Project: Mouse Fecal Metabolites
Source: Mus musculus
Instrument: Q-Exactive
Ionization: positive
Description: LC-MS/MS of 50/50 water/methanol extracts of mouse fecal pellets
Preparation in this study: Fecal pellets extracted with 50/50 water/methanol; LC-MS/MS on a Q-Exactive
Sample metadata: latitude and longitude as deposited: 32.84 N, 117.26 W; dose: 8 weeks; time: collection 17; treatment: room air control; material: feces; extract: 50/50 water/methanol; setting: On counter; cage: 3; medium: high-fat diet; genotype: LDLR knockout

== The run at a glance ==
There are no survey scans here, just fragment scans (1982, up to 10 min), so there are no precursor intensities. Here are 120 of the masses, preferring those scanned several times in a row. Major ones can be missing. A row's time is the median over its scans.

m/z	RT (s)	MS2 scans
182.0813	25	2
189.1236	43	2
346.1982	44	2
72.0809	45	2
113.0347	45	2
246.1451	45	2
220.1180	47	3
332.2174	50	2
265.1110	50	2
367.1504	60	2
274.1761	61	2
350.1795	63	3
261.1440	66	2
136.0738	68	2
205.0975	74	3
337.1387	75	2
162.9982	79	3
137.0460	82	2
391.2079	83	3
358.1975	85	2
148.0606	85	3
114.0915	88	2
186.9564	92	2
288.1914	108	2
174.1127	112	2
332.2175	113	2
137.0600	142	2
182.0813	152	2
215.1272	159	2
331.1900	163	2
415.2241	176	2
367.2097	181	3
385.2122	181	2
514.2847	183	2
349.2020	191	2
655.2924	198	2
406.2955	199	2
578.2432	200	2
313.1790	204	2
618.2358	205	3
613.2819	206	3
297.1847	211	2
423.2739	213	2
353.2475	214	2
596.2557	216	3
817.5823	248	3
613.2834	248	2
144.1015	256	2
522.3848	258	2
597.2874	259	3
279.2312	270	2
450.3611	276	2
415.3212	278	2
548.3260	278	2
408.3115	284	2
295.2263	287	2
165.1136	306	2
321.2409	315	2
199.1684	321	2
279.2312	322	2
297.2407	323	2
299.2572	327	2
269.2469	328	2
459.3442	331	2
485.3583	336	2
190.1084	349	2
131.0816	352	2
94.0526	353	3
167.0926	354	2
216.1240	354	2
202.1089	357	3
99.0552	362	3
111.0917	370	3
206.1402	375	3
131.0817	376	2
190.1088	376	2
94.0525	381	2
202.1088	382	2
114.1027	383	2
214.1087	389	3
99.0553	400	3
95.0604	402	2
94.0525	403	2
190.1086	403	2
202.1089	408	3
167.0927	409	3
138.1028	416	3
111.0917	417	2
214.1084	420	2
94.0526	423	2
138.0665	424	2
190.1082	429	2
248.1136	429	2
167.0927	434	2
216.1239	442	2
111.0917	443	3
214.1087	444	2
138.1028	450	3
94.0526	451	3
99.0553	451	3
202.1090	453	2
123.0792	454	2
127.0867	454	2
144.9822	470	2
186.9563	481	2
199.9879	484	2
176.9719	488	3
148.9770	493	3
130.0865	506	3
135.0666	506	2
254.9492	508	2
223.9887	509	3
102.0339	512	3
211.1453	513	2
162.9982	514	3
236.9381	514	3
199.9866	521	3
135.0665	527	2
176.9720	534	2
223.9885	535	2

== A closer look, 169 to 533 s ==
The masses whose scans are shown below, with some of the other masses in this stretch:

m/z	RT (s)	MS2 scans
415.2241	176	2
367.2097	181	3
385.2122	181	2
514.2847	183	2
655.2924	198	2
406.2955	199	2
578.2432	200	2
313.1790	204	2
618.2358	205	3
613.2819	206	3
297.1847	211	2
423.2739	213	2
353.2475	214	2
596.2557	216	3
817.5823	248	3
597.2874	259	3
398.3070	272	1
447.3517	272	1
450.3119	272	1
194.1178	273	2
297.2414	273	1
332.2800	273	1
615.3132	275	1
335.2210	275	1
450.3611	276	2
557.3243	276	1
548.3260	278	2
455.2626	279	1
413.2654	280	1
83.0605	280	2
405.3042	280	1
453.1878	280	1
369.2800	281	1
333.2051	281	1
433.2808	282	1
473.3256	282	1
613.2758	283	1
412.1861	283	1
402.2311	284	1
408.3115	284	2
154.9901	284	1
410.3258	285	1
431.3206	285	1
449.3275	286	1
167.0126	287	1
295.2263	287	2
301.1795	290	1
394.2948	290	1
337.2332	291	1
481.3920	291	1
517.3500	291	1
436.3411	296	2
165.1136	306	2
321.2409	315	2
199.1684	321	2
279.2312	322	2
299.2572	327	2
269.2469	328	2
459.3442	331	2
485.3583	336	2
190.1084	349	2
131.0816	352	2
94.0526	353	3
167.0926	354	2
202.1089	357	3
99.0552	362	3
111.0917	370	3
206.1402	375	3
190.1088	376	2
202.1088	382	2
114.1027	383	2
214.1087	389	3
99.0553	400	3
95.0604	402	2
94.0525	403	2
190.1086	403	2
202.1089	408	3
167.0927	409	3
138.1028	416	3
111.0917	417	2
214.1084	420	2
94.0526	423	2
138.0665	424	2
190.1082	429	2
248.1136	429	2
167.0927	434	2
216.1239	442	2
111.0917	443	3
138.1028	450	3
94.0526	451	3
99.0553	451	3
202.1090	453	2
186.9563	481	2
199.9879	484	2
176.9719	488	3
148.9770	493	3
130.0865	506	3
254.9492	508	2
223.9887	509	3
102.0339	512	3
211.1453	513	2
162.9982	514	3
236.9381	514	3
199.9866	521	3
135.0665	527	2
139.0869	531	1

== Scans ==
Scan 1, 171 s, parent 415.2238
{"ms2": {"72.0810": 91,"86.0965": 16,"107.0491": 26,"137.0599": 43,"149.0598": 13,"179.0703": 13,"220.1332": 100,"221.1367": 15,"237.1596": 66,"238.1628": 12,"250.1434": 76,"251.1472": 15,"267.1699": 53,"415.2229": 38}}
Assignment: Ion C23H31N2O5+, likely [M+H]+ of C23H30N2O5; structure open. Confidence 1.00. Likely class: Phenols.
Peak assignments: 72.0810 C4H10N+ | 86.0965 C5H12N+ | 107.0491 C7H7O+ | 137.0599 C8H9O2+ | 149.0598 C9H9O2+ | 179.0703 C10H11O3+ | 220.1332 C13H18NO2+ | 237.1596 C13H21N2O2+ | 250.1434 C14H20NO3+ | 267.1699 C14H23N2O3+ | 415.2229 C23H31N2O5+ precursor
Structure candidates for C23H30N2O5 [M+H]+, most likely first: 21% COc1cc(CCC(=O)NCCCCNC(=O)CCc2ccc(O)cc2)ccc1O (in silico) | 79% other

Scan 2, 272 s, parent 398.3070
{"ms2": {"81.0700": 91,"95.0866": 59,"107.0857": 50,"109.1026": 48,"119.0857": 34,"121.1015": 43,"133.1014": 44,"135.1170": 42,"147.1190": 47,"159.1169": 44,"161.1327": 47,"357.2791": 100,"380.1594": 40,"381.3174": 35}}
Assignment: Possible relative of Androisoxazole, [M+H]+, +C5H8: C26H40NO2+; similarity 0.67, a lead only. Formula candidates: C26H40NO2+, score 0.25. Low-mass fragments fit 161.1327 C12H17+, 159.1169 C12H15+, 135.1170 C10H15+, 133.1014 C10H13+, 121.1015 C9H13+, 119.0857 C9H11+, 107.0857 C8H11+, 95.0866 C7H11+, 81.0700 C6H9+.

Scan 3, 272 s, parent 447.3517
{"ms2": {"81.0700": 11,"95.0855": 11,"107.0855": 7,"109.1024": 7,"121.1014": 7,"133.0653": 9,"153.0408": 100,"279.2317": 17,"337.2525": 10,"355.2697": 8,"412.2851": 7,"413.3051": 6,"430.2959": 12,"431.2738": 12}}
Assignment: Low-mass fragments fit 121.1014 C9H13+, 109.1024 C8H13+, 107.0855 C8H11+, 95.0855 C7H11+, 81.0700 C6H9+.

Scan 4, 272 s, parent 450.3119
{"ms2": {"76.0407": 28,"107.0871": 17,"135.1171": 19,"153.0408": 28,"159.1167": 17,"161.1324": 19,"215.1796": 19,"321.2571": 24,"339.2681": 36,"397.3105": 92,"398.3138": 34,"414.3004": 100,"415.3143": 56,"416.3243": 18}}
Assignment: Precursor loses H2S to 416.3243. Low-mass fragments fit 161.1324 C12H17+, 159.1167 C12H15+, 135.1171 C10H15+.

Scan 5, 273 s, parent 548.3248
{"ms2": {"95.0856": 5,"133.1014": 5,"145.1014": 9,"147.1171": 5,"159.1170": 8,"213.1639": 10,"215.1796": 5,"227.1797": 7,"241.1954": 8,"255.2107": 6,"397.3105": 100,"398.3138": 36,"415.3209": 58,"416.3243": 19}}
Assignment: Ion C27H50NO8S+, likely [M+NH4]+ of C27H46O8S; structure open.

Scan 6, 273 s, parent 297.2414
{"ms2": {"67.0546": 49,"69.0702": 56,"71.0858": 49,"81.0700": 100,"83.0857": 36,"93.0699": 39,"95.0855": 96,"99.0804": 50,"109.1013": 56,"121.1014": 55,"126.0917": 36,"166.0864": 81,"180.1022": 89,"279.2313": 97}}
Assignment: A weak lead: FA 18:2;O, C18H32O3, [M+H]+. Confidence 0.51.
Peak assignments: 67.0546 C5H7+ | 69.0702 C5H9+ | 71.0858 C5H11+ | 81.0700 C6H9+ | 83.0857 C6H11+ | 93.0699 C7H9+ | 95.0855 C7H11+ | 99.0804 C6H11O+ | 109.1013 C8H13+ | 121.1014 C9H13+ | 279.2313 C18H31O2+ loss of H2O

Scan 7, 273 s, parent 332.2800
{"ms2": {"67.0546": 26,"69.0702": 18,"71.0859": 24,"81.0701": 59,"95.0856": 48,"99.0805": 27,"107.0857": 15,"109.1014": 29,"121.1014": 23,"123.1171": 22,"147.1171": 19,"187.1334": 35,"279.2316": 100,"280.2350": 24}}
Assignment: Ion C18H38NO4+, likely [M+NH4]+ of C18H34O4; structure open. Confidence 0.94.
Peak assignments: 67.0546 C5H7+ | 69.0702 C5H9+ | 71.0859 C5H11+ | 81.0701 C6H9+ | 95.0856 C7H11+ | 99.0805 C6H11O+ | 107.0857 C8H11+ | 109.1014 C8H13+ | 121.1014 C9H13+ | 123.1171 C9H15+ | 147.1171 C11H15+ | 187.1334 C10H19O3+ | 279.2316 C18H31O2+ loss of 2 H2O + NH3

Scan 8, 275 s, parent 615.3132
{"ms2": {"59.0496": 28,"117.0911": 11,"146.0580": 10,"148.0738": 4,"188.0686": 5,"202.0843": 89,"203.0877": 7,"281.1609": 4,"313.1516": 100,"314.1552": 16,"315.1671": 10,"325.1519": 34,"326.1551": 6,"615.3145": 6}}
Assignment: Tentatively Urobilinogen, CCC1=C(C)C(Cc2[nH]c(Cc3[nH]c(CC4NC(=O)C(C)=C4CC)c(C)c3CCC(=O)O)c(CCC(=O)O)c2C)NC1=O (C33H44N4O6, [M+Na]+). Confidence 0.55. Likely class: Tetrapyrroles and derivatives.
Peak assignments: 59.0496 C3H7O+ | 117.0911 C6H13O2+ | 146.0580 C7H9NNaO+ | 188.0686 C9H11NNaO2+ | 202.0843 C10H13NNaO2+ | 615.3145 C33H44N4NaO6+ precursor
Structure candidates for C33H44N4O6 [M+Na]+, most likely first: 55% Urobilinogen, CCC1=C(C)C(Cc2[nH]c(Cc3[nH]c(CC4NC(=O)C(C)=C4CC)c(C)c3CCC(=O)O)c(CCC(=O)O)c2C)NC1=O | 16% CCC1=C(C)C(Cc2[nH]c(Cc3[nH]c(CC4NC(=O)C(CC)=C4C)c(C)c3CCC(=O)O)c(CCC(=O)O)c2C)NC1=O | 29% other

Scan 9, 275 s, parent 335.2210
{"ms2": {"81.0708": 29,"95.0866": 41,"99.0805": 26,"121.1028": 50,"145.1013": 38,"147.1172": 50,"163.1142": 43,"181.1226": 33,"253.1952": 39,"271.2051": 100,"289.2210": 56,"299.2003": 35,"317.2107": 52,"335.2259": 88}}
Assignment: Precursor loses H2O to 317.2107, 2 H2O to 299.2003, CH2O2 + H2O to 271.2051. Low-mass fragments fit 147.1172 C11H15+, 145.1013 C11H13+, 95.0866 C7H11+, 81.0708 C6H9+.

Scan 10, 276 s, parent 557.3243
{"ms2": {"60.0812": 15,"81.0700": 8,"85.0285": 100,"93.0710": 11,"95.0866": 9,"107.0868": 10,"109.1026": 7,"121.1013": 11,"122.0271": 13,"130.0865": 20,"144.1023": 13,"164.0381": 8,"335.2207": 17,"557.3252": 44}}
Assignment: Low-mass fragments fit 121.1013 C9H13+, 107.0868 C8H11+, 95.0866 C7H11+, 93.0710 C7H9+, 85.0285 C4H5O2+, 81.0700 C6H9+, 60.0812 C3H10N+. Commonly read as 85.0285 (the acylcarnitine marker), though other structures fit.

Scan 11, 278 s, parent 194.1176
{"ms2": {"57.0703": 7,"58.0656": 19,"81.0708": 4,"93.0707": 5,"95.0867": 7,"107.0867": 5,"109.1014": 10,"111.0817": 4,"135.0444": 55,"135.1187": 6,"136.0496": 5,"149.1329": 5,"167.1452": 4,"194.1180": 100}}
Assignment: Tentatively (4-carboxyphenyl)methyl-trimethylazanium, C[N+](C)(C)Cc1ccc(C(=O)O)cc1 or a related isomer (C11H16NO2, [M]+). Confidence 0.51.
Peak assignments: 57.0703 C4H9+ | 58.0656 C3H8N+ | 81.0708 C6H9+ | 93.0707 C7H9+ | 95.0867 C7H11+ loss of C4H5NO2 | 107.0867 C8H11+ loss of C3H5NO2 | 109.1014 C8H13+ loss of C3H3NO2 | 111.0817 C7H11O+ loss of C4H5NO | 135.0444 C8H7O2+ loss of C3H9N | 194.1180 C11H16NO2+ precursor
Structure candidates for C11H16NO2 [M]+, most likely first: 27% (4-carboxyphenyl)methyl-trimethylazanium, C[N+](C)(C)Cc1ccc(C(=O)O)cc1 | 73% other

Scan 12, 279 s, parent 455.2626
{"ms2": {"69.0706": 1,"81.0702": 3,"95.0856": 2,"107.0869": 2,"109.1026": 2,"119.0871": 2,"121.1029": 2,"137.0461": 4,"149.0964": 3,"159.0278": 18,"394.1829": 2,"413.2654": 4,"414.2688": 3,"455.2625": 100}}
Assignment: Ion C22H40NaO8+, likely [2M+Na]+ of C11H20O4; structure open. This ion alone may not settle the call. Confidence 0.71.
Peak assignments: 69.0706 C5H9+ | 81.0702 C6H9+ | 95.0856 C7H11+ | 149.0964 C10H13O+ | 159.0278 C6H7O5+ | 455.2625 C22H40NaO8+ precursor

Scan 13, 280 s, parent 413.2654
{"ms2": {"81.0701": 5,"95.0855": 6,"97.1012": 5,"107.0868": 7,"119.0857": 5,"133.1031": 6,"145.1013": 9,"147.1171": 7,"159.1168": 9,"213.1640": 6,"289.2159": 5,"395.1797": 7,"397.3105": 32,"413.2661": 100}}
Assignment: The ion is C24H38NaO4+. Confidence 0.97. Likely class: Steroids and steroid derivatives.
Peak assignments: 81.0701 C6H9+ | 95.0855 C7H11+ | 97.1012 C7H13+ | 107.0868 C8H11+ | 119.0857 C9H11+ | 145.1013 C11H13+ | 147.1171 C11H15+ | 159.1168 C12H15+ | 213.1640 C16H21+ | 413.2661 C24H38NaO4+ precursor

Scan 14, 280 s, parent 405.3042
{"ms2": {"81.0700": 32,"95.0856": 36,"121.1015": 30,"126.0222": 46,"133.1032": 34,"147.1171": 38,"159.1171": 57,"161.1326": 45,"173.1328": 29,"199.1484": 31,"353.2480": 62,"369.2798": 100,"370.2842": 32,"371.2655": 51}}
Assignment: Ion C25H41O4+, likely [M+H]+ of C25H40O4; structure open. Confidence 0.77. Likely class: Steroids and steroid derivatives.
Peak assignments: 81.0700 C6H9+ | 95.0856 C7H11+ | 121.1015 C9H13+ | 147.1171 C11H15+ | 159.1171 C12H15+ | 161.1326 C12H17+ | 173.1328 C13H17+ | 199.1484 C15H19+ | 353.2480 C24H33O2+ | 369.2798 C25H37O2+ loss of 2 H2O
Structure candidates for C25H40O4 [M+H]+, most likely first: 7% COC(=O)CCC(C)C1CCC2C3C(O)CC4=CC(O)CCC4(C)C3CCC12C | 5% COC(=O)CCC(C)C1CCC2C3CCC4CC(O)CCC4(C)C34OC4CC12C | 88% other

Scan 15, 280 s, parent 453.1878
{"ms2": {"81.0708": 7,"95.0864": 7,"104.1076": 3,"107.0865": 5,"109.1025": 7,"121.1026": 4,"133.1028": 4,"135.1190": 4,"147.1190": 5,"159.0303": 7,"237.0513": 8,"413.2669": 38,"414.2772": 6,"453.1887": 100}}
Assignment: Tentative composition C24H30NaO7+. This ion alone may not settle the call.

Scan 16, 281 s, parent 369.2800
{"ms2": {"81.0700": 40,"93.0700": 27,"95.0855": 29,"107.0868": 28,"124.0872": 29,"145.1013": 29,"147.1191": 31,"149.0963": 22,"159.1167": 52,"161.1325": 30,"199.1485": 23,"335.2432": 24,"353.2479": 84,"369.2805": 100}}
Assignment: The ion is C25H37O2+. Confidence 0.92. Likely class: Steroids and steroid derivatives. A better scan would help confirm this.
Peak assignments: 81.0700 C6H9+ | 93.0700 C7H9+ | 95.0855 C7H11+ | 107.0868 C8H11+ | 145.1013 C11H13+ | 149.0963 C10H13O+ | 159.1167 C12H15+ | 161.1325 C12H17+ | 199.1485 C15H19+ | 353.2479 C24H33O2+ loss of CH4 | 369.2805 C25H37O2+ precursor

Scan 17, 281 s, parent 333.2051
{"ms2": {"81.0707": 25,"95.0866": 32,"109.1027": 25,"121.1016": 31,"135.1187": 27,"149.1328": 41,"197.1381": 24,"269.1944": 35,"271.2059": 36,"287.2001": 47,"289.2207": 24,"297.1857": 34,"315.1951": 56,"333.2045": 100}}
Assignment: Ion C20H29O4+, likely [M+H]+ of C20H28O4; structure open. A better scan would help confirm this. Confidence 0.78.
Peak assignments: 81.0707 C6H9+ | 95.0866 C7H11+ | 121.1016 C9H13+ | 149.1328 C11H17+ | 271.2059 C19H27O+ loss of CH2O3 | 287.2001 C19H27O2+ loss of CH2O2 | 297.1857 C20H25O2+ loss of 2 H2O | 315.1951 C20H27O3+ loss of H2O | 333.2045 C20H29O4+ precursor

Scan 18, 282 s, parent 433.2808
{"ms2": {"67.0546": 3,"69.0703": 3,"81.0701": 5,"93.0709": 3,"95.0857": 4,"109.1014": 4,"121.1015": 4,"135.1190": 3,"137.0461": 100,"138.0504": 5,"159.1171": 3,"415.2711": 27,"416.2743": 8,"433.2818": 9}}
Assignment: Appears at about the same time as scan 12, and together they fit one molecule, C11H20O4, as [2M+Na]+ there and [2M+H]+ here. Without that clue: Ion C23H37N4O4+, likely [M+H]+ of C23H36N4O4; structure open. Confidence 0.78.
Peak assignments: 81.0701 C6H9+ | 95.0857 C7H11+ | 121.1015 C9H13+ | 137.0461 C5H5N4O+ | 415.2711 C23H35N4O3+ loss of H2O | 433.2818 C23H37N4O4+ precursor

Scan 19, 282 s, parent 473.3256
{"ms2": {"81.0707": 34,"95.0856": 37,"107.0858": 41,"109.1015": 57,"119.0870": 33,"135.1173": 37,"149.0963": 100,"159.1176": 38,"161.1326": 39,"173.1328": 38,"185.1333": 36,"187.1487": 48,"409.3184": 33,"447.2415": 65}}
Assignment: Ion C29H45O5+, likely [M+H]+ of C29H44O5; structure open. Confidence 0.90.
Peak assignments: 81.0707 C6H9+ | 95.0856 C7H11+ | 107.0858 C8H11+ | 109.1015 C8H13+ | 135.1173 C10H15+ | 149.0963 C10H13O+ | 159.1176 C12H15+ | 161.1326 C12H17+ | 173.1328 C13H17+ | 185.1333 C14H17+ | 187.1487 C14H19+

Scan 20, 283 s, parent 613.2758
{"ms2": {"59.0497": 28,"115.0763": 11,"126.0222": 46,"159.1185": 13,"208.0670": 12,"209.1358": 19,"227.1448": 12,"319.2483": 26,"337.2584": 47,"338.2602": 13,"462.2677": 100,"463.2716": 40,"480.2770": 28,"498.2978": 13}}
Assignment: Tentatively 3-Sulfocholyltaurine, CC(CCC(=O)NCCS(=O)(=O)O)C1CCC2C3C(O)CC4CC(OS(=O)(=O)O)CCC4(C)C3CC(O)C12C or a related isomer (C26H45NO10S2, [M+NH4]+). Confidence 0.52.
Peak assignments: 59.0497 C3H7O+ | 115.0763 C6H11O2+ | 126.0222 C2H8NO3S+ | 208.0670 C10H12N2OS+• | 209.1358 C13H21S+
Structure candidates for C26H45NO10S2 [M+NH4]+, most likely first: 28% 3-Sulfocholyltaurine, CC(CCC(=O)NCCS(=O)(=O)O)C1CCC2C3C(O)CC4CC(OS(=O)(=O)O)CCC4(C)C3CC(O)C12C | 14% CC(CCC(=O)NCCS(=O)(=O)O)C1CCC2C3C(OS(=O)(=O)O)CC4CC(O)CCC4(C)C3CC(O)C12C | 3% CC(CCC(=O)NCCS(=O)(=O)O)C1CCC2C3C(O)CC4CC(O)CCC4(C)C3CC(OS(=O)(=O)O)C12C (in silico) | 55% other

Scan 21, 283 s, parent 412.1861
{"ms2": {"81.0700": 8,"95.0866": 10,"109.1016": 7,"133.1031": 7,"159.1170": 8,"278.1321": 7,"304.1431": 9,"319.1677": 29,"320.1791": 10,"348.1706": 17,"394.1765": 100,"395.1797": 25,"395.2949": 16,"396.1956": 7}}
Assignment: Ion C22H26N3O5+, likely [M+H]+ of C22H25N3O5; structure open. Confidence 0.73.
Peak assignments: 81.0700 C6H9+ | 95.0866 C7H11+ | 109.1016 C8H13+ | 159.1170 C12H15+ | 304.1431 C19H18N3O+ | 348.1706 C21H22N3O2+ loss of CH2O2 + H2O | 394.1765 C22H24N3O4+ loss of H2O

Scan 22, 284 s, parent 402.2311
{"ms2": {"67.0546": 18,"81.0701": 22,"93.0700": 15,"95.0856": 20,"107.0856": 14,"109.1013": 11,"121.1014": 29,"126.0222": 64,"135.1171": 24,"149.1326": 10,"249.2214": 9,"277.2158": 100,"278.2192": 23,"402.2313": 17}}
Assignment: A weak lead: FA 18:3;O amide of taurine, C20H35NO5S, [M+H]+. Confidence 0.62.
Peak assignments: 67.0546 C5H7+ | 81.0701 C6H9+ | 93.0700 C7H9+ | 95.0856 C7H11+ | 107.0856 C8H11+ | 109.1013 C8H13+ | 121.1014 C9H13+ | 126.0222 C2H8NO3S+ | 135.1171 C10H15+ | 149.1326 C11H17+ | 249.2214 C17H29O+ | 277.2158 C18H29O2+ | 402.2313 C20H36NO5S+ precursor

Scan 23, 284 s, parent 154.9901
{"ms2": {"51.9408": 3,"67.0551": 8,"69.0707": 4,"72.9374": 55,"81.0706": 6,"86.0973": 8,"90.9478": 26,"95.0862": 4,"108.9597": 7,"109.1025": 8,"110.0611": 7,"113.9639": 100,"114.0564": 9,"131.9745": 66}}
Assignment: Reads as inorganic or metal-containing ion. Confidence 0.80.

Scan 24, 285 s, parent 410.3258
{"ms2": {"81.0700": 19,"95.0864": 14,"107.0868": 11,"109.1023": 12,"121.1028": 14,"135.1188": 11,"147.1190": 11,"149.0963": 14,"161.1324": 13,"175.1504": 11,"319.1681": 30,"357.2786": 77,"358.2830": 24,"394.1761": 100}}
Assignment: The ion is C24H44NO4+. A better scan would help confirm this. Much of the strong signal is not assigned to this ion.

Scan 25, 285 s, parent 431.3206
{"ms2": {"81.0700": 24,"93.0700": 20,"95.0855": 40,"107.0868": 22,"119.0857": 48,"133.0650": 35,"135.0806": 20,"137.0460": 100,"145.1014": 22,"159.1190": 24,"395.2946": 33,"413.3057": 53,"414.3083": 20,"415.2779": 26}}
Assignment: Low-mass fragments fit 145.1014 C11H13+, 119.0857 C9H11+, 107.0868 C8H11+, 95.0855 C7H11+, 93.0700 C7H9+, 81.0700 C6H9+.

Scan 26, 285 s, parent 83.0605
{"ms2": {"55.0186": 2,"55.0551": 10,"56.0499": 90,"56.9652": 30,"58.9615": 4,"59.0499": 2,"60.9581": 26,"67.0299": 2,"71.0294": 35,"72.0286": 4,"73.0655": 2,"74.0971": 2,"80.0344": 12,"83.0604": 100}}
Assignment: The ion is C4H7N2+. A better scan would help confirm this.

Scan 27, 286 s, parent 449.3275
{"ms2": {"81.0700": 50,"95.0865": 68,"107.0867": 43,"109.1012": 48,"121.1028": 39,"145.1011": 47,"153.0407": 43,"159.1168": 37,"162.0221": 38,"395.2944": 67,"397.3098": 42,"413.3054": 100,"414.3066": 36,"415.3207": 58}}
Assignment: The ion is C27H45O5+.

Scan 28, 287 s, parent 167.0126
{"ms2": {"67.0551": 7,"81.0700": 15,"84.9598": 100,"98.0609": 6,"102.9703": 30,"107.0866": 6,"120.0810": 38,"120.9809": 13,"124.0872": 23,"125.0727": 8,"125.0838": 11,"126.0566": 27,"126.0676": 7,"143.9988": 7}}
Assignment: Probably not a sample metabolite as such: calcium adduct ion, CaC5H7N2O2+. A better scan would help confirm this. Confidence 0.87.

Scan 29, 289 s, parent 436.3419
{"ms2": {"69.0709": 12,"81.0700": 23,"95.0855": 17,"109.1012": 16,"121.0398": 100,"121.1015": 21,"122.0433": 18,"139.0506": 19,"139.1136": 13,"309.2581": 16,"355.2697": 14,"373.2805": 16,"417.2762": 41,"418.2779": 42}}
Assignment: The ion is C26H46NO4+. A better scan would help confirm this.

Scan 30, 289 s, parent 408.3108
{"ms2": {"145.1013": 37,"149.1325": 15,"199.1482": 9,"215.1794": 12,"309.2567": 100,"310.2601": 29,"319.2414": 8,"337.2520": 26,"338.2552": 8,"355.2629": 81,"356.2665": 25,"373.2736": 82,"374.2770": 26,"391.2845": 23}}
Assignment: Level 3: C24H38O4 | [M+NH4]+ | 12-Ketolithocholic acid or isomer | CC(CCC(=O)O)C1CCC2C3CCC4CC(O)CCC4(C)C3CC(=O)C12C.
Peak assignments: 145.1013 C11H13+ | 149.1325 C11H17+ | 199.1482 C15H19+ | 215.1794 C16H23+ | 309.2567 C23H33+ | 337.2520 C24H33O+ | 355.2629 C24H35O2+ loss of 2 H2O + NH3 | 373.2736 C24H37O3+ loss of H2O + NH3 | 391.2845 C24H39O4+ loss of NH3

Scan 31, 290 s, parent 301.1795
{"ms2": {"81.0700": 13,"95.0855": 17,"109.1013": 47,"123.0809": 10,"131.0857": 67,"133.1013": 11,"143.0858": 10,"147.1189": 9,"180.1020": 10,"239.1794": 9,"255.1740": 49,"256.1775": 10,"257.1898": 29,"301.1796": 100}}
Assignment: The ion is C19H25O3+. A better scan would help confirm this. Confidence 0.97.
Peak assignments: 81.0700 C6H9+ | 95.0855 C7H11+ | 109.1013 C8H13+ | 123.0809 C8H11O+ | 131.0857 C10H11+ | 133.1013 C10H13+ | 143.0858 C11H11+ | 239.1794 C18H23+ loss of CH2O3 | 255.1740 C18H23O+ loss of CH2O2 | 257.1898 C18H25O+ loss of CO2 | 301.1796 C19H25O3+ precursor

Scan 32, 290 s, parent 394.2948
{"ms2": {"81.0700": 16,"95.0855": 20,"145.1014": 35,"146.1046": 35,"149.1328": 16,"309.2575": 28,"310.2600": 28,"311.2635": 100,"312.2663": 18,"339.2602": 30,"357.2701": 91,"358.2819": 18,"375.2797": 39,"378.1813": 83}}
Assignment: The ion is C23H40NO4+. A better scan would help confirm this.

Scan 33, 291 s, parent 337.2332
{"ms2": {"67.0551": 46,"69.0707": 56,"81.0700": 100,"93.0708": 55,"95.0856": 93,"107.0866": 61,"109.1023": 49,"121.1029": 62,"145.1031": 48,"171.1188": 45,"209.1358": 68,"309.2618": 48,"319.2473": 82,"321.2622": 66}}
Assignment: Low-mass fragments fit 109.1023 C8H13+, 107.0866 C8H11+, 95.0856 C7H11+, 93.0708 C7H9+, 81.0700 C6H9+, 69.0707 C5H9+, 67.0551 C5H7+.

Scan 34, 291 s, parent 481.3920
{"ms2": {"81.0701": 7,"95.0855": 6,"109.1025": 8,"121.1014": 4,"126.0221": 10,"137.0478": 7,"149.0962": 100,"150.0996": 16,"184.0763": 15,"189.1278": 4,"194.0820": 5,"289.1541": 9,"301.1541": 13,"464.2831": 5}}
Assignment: Low-mass fragments fit 95.0855 C7H11+, 81.0701 C6H9+.

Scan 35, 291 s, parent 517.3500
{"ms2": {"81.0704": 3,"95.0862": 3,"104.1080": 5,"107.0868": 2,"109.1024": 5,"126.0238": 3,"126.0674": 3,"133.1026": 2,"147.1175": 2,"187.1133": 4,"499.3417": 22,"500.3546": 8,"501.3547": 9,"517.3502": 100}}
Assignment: Tentative composition C31H49O6+. A better scan would help confirm this. Confidence 0.83.
Peak assignments: 81.0704 C6H9+ | 95.0862 C7H11+ | 107.0868 C8H11+ | 109.1024 C8H13+ | 147.1175 C11H15+ | 187.1133 C13H15O+ | 499.3417 C31H47O5+ loss of H2O | 517.3502 C31H49O6+ precursor
Structure candidates for C31H48O6 [M+H]+, most likely first: 8% Fusidic acid, CC(=O)OC1CC2(C)C(CC(O)C3C4(C)CCC(O)C(C)C4CCC32C)C1=C(CCC=C(C)C)C(=O)O | 3% Lycernuic ketone a, COC(=O)C1(C)C(O)CCC2(C)C3CCC4C(=CC(=O)C5C(C)(CO)C(O)CCC45C)CC3(C)CCC21 | 3% CC1(C(=O)O)CC(O)C2(C)CC(C(=O)O)C3(C)C(=CCC4C5(C)CCC(O)C(C)(C)C5CCC43C)C2C1 | 86% other

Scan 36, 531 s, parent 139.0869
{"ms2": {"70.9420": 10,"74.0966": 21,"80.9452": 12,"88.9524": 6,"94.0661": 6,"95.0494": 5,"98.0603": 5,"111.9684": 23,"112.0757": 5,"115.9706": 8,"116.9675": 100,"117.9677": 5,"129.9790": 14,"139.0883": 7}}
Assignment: Ion C7H11N2O+, likely [M+H]+ of C7H10N2O; structure open. Much of the strong signal is not assigned to this ion.

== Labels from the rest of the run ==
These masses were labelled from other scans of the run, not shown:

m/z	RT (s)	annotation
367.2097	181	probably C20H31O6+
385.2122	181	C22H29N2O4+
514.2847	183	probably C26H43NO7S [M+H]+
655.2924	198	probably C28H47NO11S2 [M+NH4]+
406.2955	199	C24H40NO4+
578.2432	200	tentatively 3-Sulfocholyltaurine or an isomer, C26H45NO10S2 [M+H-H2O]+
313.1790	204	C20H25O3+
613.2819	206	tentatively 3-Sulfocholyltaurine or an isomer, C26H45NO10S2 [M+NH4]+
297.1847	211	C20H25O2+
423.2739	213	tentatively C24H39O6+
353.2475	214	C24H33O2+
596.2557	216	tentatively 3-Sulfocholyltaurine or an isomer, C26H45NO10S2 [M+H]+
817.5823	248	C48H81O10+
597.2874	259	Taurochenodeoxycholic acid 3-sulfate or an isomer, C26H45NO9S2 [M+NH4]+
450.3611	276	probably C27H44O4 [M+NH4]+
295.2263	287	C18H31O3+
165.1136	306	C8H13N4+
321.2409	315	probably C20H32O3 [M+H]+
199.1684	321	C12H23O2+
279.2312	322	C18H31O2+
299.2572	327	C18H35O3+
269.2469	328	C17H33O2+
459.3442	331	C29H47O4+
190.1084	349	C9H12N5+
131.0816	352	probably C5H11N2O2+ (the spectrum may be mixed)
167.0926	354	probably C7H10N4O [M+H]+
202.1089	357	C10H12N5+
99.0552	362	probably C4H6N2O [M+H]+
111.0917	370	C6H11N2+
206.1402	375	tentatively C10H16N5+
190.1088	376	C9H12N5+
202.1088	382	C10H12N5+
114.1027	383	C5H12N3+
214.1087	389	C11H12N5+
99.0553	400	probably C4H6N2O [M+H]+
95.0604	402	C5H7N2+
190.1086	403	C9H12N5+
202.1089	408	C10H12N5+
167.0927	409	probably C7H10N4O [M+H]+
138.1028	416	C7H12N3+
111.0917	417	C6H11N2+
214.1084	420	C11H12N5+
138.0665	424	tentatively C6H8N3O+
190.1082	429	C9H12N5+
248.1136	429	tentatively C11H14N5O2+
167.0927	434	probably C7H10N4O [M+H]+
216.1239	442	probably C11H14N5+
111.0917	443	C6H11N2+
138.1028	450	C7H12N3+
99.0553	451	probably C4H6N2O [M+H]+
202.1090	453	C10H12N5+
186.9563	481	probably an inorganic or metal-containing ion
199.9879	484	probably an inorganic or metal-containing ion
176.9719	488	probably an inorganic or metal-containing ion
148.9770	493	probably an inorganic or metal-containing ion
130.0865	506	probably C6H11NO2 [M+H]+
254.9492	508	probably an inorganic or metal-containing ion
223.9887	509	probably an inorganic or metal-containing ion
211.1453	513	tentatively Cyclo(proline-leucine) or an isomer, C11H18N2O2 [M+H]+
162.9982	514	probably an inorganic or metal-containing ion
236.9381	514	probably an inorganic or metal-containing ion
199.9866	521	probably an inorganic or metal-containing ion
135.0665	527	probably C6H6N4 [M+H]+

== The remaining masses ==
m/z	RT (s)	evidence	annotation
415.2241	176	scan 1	probably C23H30N2O5 [M+H]+
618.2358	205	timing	probably [M+Na]+ of the molecule that gives 613.2819 (tentatively 3-Sulfocholyltaurine or an isomer)
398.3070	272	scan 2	not assigned
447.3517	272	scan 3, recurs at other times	not assigned (perhaps background, or a peak's tail)
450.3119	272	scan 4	not assigned
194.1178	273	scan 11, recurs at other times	tentatively (4-carboxyphenyl)methyl-trimethylazanium or an isomer, C11H16NO2 [M]+, usually a lab contaminant (perhaps background, or a peak's tail)
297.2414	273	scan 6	tentatively FA 18:2;O, C18H32O3 [M+H]+
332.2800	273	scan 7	probably C18H34O4 [M+NH4]+
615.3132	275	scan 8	tentatively Urobilinogen, C33H44N4O6 [M+Na]+
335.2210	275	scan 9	not assigned
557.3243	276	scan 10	not assigned
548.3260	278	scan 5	probably C27H46O8S [M+NH4]+
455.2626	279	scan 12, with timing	probably C11H20O4 [2M+Na]+, though it may just be [M+Na]+ of the molecule that gives 433.2808 (C23H36N4O4)
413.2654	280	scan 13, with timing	probably [M+Na]+ of the molecule that gives 408.3115 (tentatively 12-Ketolithocholic acid or an isomer)
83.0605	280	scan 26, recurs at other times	probably C4H7N2+ (perhaps background, or a peak's tail)
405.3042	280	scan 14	probably C25H40O4 [M+H]+
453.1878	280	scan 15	tentatively C24H30NaO7+
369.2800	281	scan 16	probably C25H37O2+
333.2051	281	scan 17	probably C20H28O4 [M+H]+
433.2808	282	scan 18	probably C23H36N4O4 [M+H]+
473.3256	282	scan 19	probably C29H44O5 [M+H]+
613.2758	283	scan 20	tentatively 3-Sulfocholyltaurine or an isomer, C26H45NO10S2 [M+NH4]+
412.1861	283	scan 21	probably C22H25N3O5 [M+H]+
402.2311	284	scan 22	tentatively FA 18:3;O amide of taurine, C20H35NO5S [M+H]+
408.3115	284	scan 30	tentatively 12-Ketolithocholic acid or an isomer, C24H38O4 [M+NH4]+
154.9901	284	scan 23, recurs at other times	probably an inorganic or metal-containing ion (perhaps background, or a peak's tail)
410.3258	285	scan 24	probably C24H44NO4+ (the spectrum may be mixed)
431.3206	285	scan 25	not assigned
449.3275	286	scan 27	probably C27H45O5+
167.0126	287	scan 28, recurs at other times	probably a calcium adduct ion (perhaps background, or a peak's tail)
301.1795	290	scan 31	probably C19H25O3+
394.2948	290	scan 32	probably C23H40NO4+
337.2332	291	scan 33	not assigned
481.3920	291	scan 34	not assigned
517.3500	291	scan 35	tentatively C31H49O6+
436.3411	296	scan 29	probably C26H46NO4+
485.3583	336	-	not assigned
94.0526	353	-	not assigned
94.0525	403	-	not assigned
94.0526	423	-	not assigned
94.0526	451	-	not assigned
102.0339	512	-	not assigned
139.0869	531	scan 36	probably C7H10N2O [M+H]+ (the spectrum may be mixed)

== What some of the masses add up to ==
- At 206 s, 2 masses probably come from one molecule, tentatively 3-Sulfocholyltaurine or an isomer (C26H45NO10S2): 613.2819 [M+NH4]+ and 618.2358 [M+Na]+.
- At 284 s, 2 masses probably come from one molecule, tentatively 12-Ketolithocholic acid or an isomer (C24H38O4): 408.3115 [M+NH4]+ and 413.2654 [M+Na]+.